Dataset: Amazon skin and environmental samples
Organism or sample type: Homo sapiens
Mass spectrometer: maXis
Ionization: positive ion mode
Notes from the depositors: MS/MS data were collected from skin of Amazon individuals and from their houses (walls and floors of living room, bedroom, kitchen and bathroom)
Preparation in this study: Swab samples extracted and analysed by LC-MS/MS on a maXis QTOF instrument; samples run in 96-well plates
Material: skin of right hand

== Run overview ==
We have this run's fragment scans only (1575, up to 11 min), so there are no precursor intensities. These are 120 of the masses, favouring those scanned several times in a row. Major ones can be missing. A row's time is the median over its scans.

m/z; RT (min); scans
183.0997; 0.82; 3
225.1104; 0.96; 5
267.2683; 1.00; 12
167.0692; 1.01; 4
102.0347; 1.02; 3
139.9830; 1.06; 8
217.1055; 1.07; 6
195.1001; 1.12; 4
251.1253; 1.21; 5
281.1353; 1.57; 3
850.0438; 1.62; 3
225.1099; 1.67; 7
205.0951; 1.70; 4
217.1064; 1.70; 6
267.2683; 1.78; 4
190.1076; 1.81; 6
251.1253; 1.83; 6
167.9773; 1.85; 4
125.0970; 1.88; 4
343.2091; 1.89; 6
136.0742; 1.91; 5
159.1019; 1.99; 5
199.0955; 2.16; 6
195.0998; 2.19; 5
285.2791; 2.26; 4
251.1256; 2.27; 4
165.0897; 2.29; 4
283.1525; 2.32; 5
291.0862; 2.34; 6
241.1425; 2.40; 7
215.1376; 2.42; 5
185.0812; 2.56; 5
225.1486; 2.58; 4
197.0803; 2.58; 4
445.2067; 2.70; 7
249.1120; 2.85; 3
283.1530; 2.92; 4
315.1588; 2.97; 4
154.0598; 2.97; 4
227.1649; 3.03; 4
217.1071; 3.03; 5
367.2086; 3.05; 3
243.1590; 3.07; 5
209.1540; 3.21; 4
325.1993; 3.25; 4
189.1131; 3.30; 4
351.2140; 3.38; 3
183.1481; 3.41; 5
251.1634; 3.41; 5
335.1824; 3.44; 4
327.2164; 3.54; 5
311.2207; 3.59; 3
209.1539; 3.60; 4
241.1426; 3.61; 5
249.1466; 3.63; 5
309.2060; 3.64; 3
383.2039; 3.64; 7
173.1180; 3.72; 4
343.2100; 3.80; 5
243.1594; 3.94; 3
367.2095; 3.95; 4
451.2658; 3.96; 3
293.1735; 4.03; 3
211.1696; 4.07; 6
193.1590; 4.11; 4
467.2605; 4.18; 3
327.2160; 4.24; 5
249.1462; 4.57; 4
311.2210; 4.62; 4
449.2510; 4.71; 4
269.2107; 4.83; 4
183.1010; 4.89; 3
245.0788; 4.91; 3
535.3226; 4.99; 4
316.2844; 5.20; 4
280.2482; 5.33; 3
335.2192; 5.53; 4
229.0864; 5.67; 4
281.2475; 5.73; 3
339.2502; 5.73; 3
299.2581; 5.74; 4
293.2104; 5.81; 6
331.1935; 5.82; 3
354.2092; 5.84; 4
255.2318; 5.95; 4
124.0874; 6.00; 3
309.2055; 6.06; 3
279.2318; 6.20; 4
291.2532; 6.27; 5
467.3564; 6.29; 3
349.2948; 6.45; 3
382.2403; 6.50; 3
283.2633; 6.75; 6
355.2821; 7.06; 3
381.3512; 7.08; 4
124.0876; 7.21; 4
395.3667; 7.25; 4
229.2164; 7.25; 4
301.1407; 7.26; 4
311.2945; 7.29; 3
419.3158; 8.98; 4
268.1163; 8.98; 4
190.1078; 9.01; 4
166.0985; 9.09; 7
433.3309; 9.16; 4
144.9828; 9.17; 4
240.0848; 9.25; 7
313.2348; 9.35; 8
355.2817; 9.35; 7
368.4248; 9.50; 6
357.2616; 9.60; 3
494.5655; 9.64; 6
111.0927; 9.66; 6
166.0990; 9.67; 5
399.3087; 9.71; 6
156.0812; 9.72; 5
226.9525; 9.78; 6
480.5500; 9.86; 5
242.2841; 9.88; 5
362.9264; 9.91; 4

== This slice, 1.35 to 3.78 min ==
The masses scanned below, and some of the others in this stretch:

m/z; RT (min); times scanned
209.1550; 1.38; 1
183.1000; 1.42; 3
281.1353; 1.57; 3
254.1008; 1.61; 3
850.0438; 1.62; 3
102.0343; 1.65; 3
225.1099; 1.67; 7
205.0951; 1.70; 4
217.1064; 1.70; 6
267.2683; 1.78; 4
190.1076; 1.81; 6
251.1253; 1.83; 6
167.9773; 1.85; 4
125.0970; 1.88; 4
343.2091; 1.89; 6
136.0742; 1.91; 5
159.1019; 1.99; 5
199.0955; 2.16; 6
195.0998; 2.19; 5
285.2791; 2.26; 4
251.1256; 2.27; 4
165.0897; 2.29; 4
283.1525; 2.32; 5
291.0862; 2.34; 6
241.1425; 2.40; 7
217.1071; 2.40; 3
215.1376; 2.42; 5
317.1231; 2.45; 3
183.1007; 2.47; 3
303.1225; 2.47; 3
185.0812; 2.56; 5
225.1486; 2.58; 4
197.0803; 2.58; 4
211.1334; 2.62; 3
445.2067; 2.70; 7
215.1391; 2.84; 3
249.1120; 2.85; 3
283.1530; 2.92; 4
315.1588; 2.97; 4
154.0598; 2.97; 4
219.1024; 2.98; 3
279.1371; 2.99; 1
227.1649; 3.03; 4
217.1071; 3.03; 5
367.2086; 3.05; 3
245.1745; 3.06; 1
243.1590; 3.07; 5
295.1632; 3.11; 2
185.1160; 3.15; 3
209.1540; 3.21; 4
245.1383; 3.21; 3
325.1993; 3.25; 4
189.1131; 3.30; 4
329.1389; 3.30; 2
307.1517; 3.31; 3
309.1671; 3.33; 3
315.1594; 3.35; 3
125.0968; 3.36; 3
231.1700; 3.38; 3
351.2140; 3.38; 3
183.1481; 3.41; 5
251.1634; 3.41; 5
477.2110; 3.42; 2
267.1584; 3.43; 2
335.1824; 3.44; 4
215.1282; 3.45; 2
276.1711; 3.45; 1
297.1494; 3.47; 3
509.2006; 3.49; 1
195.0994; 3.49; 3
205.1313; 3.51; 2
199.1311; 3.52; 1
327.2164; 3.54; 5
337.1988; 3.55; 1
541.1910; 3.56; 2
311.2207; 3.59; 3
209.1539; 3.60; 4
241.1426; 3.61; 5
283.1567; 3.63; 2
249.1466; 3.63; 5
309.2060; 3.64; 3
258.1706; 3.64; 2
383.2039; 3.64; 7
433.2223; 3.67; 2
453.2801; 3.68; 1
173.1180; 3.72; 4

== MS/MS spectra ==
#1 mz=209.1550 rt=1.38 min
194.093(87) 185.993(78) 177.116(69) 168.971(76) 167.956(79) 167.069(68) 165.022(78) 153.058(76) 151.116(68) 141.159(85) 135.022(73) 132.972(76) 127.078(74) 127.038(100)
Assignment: Best ion formula, uncertain: C13H21O2+. This scan alone may not settle the call. Some main peaks are unassigned, so the spectrum may be mixed.

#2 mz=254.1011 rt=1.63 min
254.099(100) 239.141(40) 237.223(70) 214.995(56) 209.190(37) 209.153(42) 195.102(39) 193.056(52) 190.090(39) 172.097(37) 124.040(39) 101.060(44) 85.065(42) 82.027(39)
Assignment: By mass alone: 124.040 C6H6NO2+. Formula: undetermined. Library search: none.

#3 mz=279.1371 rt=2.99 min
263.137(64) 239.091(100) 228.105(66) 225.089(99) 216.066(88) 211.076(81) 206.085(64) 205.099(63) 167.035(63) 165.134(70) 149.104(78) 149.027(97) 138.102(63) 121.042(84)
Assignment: Best ion formula, uncertain: C19H19O2+. This scan alone may not settle the call. Some main peaks are unassigned, so the spectrum may be mixed.

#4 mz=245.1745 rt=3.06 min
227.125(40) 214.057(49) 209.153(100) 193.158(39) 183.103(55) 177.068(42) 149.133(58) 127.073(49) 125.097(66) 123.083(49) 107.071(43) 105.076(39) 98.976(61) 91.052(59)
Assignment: Best ion formula, uncertain: C13H25O4+. Some main peaks are unassigned, so the spectrum may be mixed.

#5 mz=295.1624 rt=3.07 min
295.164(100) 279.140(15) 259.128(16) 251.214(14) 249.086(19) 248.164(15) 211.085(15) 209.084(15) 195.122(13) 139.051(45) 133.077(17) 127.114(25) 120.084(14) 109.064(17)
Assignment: Formula: undetermined. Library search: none.

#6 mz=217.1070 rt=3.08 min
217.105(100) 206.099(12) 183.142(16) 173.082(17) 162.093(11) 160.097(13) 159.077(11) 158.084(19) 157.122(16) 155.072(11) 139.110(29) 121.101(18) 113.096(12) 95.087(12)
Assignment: Formula: undetermined. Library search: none.

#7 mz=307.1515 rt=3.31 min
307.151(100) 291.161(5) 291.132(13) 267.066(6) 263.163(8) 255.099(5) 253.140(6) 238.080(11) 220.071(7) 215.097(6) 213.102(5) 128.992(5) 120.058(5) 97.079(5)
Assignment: Best ion formula, uncertain: C15H24NaO5+. This scan alone may not settle the call.

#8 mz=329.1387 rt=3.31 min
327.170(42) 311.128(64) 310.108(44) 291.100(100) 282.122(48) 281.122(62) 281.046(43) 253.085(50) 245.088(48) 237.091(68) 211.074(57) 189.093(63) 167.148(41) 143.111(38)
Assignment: Composition C19H21O5+; not identified further. Some main peaks are unassigned, so the spectrum may be mixed.

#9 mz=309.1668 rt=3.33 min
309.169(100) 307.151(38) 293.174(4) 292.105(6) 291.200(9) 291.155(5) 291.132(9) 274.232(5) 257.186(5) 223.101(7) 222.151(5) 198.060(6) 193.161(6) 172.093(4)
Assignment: Best ion formula, uncertain: C15H26NaO5+. This scan alone may not settle the call.

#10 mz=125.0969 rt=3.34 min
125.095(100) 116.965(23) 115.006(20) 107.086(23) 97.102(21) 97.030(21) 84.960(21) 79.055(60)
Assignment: Best ion formula, uncertain: C8H13O+.
Peak formulas, by exact mass:
  125.095 precursor
  107.086 C8H11+ loss of H2O
  97.102 C7H13+ loss of CO
  79.055 C6H7+ loss of C2H6O
Possible structures (probability):
  15% gamma-Octanolactone, CCCCC1CCC(=O)O1 as [M+H-H2O]+
  3% 3-ethylidenecyclohexan-1-one, CC=C1CCCC(=O)C1 as [M+H]+
  82% something else

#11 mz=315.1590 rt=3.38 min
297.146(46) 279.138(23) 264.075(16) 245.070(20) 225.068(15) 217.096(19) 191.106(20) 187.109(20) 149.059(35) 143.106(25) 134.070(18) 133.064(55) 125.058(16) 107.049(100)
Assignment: C19H23O4+; most likely C19H22O4 as [M+H]+. No structure assigned. Some main peaks are unassigned, so the spectrum may be mixed.

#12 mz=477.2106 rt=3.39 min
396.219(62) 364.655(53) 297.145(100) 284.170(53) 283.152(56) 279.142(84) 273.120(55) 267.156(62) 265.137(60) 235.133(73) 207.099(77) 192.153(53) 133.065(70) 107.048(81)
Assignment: Best ion formula, uncertain: C25H33O9+. This scan alone may not settle the call. Some main peaks are unassigned, so the spectrum may be mixed.

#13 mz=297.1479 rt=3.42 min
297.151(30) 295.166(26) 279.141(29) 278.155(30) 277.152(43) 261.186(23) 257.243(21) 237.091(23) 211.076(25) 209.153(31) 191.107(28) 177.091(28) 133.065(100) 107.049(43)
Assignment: Best ion formula, uncertain: C19H21O3+. Some main peaks are unassigned, so the spectrum may be mixed.

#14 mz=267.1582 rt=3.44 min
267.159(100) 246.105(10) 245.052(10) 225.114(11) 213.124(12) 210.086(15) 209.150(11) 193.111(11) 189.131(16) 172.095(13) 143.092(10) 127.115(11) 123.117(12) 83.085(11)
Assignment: Composition C15H23O4+; not identified further. This scan alone may not settle the call.

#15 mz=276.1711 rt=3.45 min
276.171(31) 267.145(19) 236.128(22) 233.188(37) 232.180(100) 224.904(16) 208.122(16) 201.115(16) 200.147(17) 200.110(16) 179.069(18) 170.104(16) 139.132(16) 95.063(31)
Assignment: Best ion formula, uncertain: C15H22N3O2+. This scan alone may not settle the call. Some main peaks are unassigned, so the spectrum may be mixed.

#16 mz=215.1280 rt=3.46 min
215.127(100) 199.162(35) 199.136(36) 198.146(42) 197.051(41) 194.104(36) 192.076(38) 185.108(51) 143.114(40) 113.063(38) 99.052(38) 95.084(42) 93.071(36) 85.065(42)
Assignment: Composition C11H19O4+; not identified further. This scan alone may not settle the call. Some main peaks are unassigned, so the spectrum may be mixed.

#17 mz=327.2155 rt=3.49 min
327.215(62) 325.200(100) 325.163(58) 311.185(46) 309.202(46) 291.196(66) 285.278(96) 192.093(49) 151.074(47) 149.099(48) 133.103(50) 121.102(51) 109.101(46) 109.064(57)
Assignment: Best ion formula, uncertain: C18H31O5+. This scan alone may not settle the call.

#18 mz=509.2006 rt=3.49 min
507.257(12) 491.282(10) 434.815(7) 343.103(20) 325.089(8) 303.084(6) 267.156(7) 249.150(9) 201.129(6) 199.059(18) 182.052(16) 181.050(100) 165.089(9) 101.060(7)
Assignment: Best ion formula, uncertain: C25H33O11+.
Peak formulas, by exact mass:
  343.103 C15H19O9+
  303.084 C16H15O6+
  249.150 C15H21O3+
  199.059 C9H11O5+
  181.050 C9H9O4+
  101.060 C5H9O2+

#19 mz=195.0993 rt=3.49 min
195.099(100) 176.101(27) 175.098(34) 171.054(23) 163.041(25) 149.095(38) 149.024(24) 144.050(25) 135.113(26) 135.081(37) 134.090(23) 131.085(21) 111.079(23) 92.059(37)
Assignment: Best ion formula, uncertain: C9H16NaO3+.

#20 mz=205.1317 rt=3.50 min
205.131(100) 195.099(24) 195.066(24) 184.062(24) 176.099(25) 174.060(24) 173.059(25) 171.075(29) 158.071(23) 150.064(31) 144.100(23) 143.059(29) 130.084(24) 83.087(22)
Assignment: Best ion formula, uncertain: C10H18N2NaO+. This scan alone may not settle the call. Some main peaks are unassigned, so the spectrum may be mixed.

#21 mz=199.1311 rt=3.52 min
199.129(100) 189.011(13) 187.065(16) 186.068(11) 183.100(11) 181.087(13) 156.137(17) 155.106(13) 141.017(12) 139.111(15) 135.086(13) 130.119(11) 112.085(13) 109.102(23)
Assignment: Formula: undetermined. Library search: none.

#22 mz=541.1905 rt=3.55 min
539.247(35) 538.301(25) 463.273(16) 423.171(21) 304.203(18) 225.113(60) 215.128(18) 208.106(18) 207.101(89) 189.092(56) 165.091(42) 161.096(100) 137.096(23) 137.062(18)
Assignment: By mass alone: 137.096 C9H13O+. Formula: undetermined. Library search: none.

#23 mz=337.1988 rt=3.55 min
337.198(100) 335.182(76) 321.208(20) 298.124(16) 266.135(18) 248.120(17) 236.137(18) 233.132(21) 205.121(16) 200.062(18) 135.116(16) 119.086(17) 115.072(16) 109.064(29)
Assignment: By mass alone: 135.116 C10H15+, 119.086 C9H11+. Formula: undetermined. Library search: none.

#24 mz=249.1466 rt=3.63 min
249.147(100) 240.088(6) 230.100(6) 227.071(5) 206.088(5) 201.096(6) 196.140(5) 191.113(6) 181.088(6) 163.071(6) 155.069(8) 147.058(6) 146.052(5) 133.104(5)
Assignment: Best ion formula, uncertain: C13H22NaO3+.

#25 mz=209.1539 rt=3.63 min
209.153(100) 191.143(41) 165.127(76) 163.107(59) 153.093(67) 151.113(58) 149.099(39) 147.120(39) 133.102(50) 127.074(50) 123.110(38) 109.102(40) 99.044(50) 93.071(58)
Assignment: Composition C13H21O2+; not identified further. Some main peaks are unassigned, so the spectrum may be mixed.

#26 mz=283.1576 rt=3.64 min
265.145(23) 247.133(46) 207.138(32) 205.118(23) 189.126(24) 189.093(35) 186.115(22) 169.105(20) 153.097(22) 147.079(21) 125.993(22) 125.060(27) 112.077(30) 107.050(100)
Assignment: By mass alone: 107.050 C7H7O+. Formula: undetermined. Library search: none.

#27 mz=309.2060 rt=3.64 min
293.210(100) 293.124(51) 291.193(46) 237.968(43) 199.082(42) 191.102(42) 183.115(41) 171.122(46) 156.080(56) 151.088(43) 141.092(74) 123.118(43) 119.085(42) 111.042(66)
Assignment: Best ion formula, uncertain: C18H29O4+. Some main peaks are unassigned, so the spectrum may be mixed.

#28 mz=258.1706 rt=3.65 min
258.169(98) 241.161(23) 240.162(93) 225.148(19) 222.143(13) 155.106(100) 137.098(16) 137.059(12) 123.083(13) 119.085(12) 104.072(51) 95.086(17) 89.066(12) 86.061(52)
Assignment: C13H24NO4+; most likely C13H23NO4 as [M+H]+. No structure assigned.

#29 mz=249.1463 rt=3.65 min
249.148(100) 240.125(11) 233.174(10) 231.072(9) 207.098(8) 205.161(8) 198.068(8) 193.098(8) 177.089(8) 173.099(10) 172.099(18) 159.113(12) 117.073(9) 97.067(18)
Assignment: Best ion formula, uncertain: C13H22NaO3+. This scan alone may not settle the call.

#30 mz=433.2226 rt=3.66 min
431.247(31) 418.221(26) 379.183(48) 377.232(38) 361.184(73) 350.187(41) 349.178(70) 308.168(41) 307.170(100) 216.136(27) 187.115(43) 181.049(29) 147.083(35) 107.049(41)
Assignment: Best ion formula, uncertain: C24H33O7+.

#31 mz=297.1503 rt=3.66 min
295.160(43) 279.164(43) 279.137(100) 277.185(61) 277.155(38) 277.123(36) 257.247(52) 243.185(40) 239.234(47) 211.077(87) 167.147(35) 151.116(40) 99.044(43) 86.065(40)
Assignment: Composition C19H21O3+; not identified further. This scan alone may not settle the call. Some main peaks are unassigned, so the spectrum may be mixed.

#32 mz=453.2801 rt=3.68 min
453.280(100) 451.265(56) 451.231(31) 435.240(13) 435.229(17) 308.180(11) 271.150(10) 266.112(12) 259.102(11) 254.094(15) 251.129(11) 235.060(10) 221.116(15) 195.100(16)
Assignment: Formula: undetermined. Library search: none.

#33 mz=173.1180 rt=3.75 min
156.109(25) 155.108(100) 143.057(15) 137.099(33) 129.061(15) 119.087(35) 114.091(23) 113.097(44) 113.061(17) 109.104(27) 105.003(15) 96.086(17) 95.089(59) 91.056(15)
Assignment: Composition C9H17O3+; not identified further. Some main peaks are unassigned, so the spectrum may be mixed.

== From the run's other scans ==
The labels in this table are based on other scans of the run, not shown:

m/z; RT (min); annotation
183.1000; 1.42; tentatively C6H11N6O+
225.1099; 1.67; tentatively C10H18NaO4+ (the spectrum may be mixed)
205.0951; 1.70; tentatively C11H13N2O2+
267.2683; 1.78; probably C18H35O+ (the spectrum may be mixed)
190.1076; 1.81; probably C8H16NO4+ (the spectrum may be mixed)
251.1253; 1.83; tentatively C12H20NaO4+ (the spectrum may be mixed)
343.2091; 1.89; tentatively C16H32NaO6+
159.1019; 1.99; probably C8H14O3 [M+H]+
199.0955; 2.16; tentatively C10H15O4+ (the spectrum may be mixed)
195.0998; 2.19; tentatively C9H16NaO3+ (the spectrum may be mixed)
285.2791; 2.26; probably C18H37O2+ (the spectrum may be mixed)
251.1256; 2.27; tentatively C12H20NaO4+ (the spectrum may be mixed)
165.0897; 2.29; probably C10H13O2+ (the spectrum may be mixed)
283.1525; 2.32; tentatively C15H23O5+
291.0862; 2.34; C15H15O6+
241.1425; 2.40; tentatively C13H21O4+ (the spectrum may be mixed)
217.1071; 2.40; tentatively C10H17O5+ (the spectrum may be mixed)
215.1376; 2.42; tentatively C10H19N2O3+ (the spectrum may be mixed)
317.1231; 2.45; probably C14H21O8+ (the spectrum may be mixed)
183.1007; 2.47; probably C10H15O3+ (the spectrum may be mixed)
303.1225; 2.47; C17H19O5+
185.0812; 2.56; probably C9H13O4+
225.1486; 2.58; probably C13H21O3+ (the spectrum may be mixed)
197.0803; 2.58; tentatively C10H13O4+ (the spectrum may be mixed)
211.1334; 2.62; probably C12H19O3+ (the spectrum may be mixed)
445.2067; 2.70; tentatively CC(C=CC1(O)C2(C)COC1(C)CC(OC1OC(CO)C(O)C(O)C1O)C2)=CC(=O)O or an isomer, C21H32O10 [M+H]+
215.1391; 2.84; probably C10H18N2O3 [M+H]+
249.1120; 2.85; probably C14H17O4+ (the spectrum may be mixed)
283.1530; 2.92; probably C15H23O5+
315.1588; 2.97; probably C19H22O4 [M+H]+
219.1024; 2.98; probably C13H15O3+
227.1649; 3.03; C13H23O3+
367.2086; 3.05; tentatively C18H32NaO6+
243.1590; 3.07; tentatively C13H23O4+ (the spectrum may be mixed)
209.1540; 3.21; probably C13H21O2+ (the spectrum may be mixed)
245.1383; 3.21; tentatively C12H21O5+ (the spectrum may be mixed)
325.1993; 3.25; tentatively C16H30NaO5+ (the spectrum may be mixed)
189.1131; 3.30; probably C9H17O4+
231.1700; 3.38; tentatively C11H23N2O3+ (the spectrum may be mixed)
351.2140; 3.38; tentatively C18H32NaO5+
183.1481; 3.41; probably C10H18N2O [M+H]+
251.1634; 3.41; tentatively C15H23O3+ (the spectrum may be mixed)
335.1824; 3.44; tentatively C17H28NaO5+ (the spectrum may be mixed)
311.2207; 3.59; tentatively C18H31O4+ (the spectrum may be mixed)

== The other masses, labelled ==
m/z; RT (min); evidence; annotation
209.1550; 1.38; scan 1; tentatively C13H21O2+ (the spectrum may be mixed)
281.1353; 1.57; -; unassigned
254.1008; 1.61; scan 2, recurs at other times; unassigned (perhaps background, or a peak's tail)
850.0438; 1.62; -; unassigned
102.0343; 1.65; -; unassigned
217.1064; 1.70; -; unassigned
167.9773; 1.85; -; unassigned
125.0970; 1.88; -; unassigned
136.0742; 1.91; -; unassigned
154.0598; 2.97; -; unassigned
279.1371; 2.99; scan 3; tentatively C19H19O2+ (the spectrum may be mixed)
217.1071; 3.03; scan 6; unassigned
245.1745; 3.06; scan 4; tentatively C13H25O4+ (the spectrum may be mixed)
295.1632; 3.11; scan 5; unassigned
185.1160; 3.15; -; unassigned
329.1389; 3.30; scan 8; probably C19H21O5+ (the spectrum may be mixed)
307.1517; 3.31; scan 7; tentatively C15H24NaO5+
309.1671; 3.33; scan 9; tentatively C15H26NaO5+
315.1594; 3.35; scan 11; probably C19H22O4 [M+H]+ (the spectrum may be mixed)
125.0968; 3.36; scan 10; tentatively C8H13O+
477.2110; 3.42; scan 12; tentatively C25H33O9+ (the spectrum may be mixed)
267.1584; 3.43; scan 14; probably C15H23O4+
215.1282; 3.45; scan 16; probably C11H19O4+ (the spectrum may be mixed)
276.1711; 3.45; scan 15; tentatively C15H22N3O2+ (the spectrum may be mixed)
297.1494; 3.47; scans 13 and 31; tentatively C19H21O3+ (the spectrum may be mixed)
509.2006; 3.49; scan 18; tentatively C25H33O11+
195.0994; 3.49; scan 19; tentatively C9H16NaO3+
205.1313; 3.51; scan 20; tentatively C10H18N2NaO+ (the spectrum may be mixed)
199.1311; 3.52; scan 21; unassigned
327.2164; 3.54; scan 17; tentatively C18H31O5+
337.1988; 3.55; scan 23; unassigned
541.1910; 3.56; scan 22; unassigned
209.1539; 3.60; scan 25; probably C13H21O2+ (the spectrum may be mixed)
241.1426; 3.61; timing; probably [M+H-NH3]+ of the molecule that gives 258.1706 (C13H23NO4)
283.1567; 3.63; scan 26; unassigned
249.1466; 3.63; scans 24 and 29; tentatively C13H22NaO3+
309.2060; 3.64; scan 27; tentatively C18H29O4+ (the spectrum may be mixed)
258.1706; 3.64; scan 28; probably C13H23NO4 [M+H]+
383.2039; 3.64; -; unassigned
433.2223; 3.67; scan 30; tentatively C24H33O7+
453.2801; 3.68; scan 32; unassigned
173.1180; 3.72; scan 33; probably C9H17O3+ (the spectrum may be mixed)

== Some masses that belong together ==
- At 3.64 min, 2 masses probably come from one molecule, C13H23NO4: 258.1706 [M+H]+ and 241.1426 [M+H-NH3]+.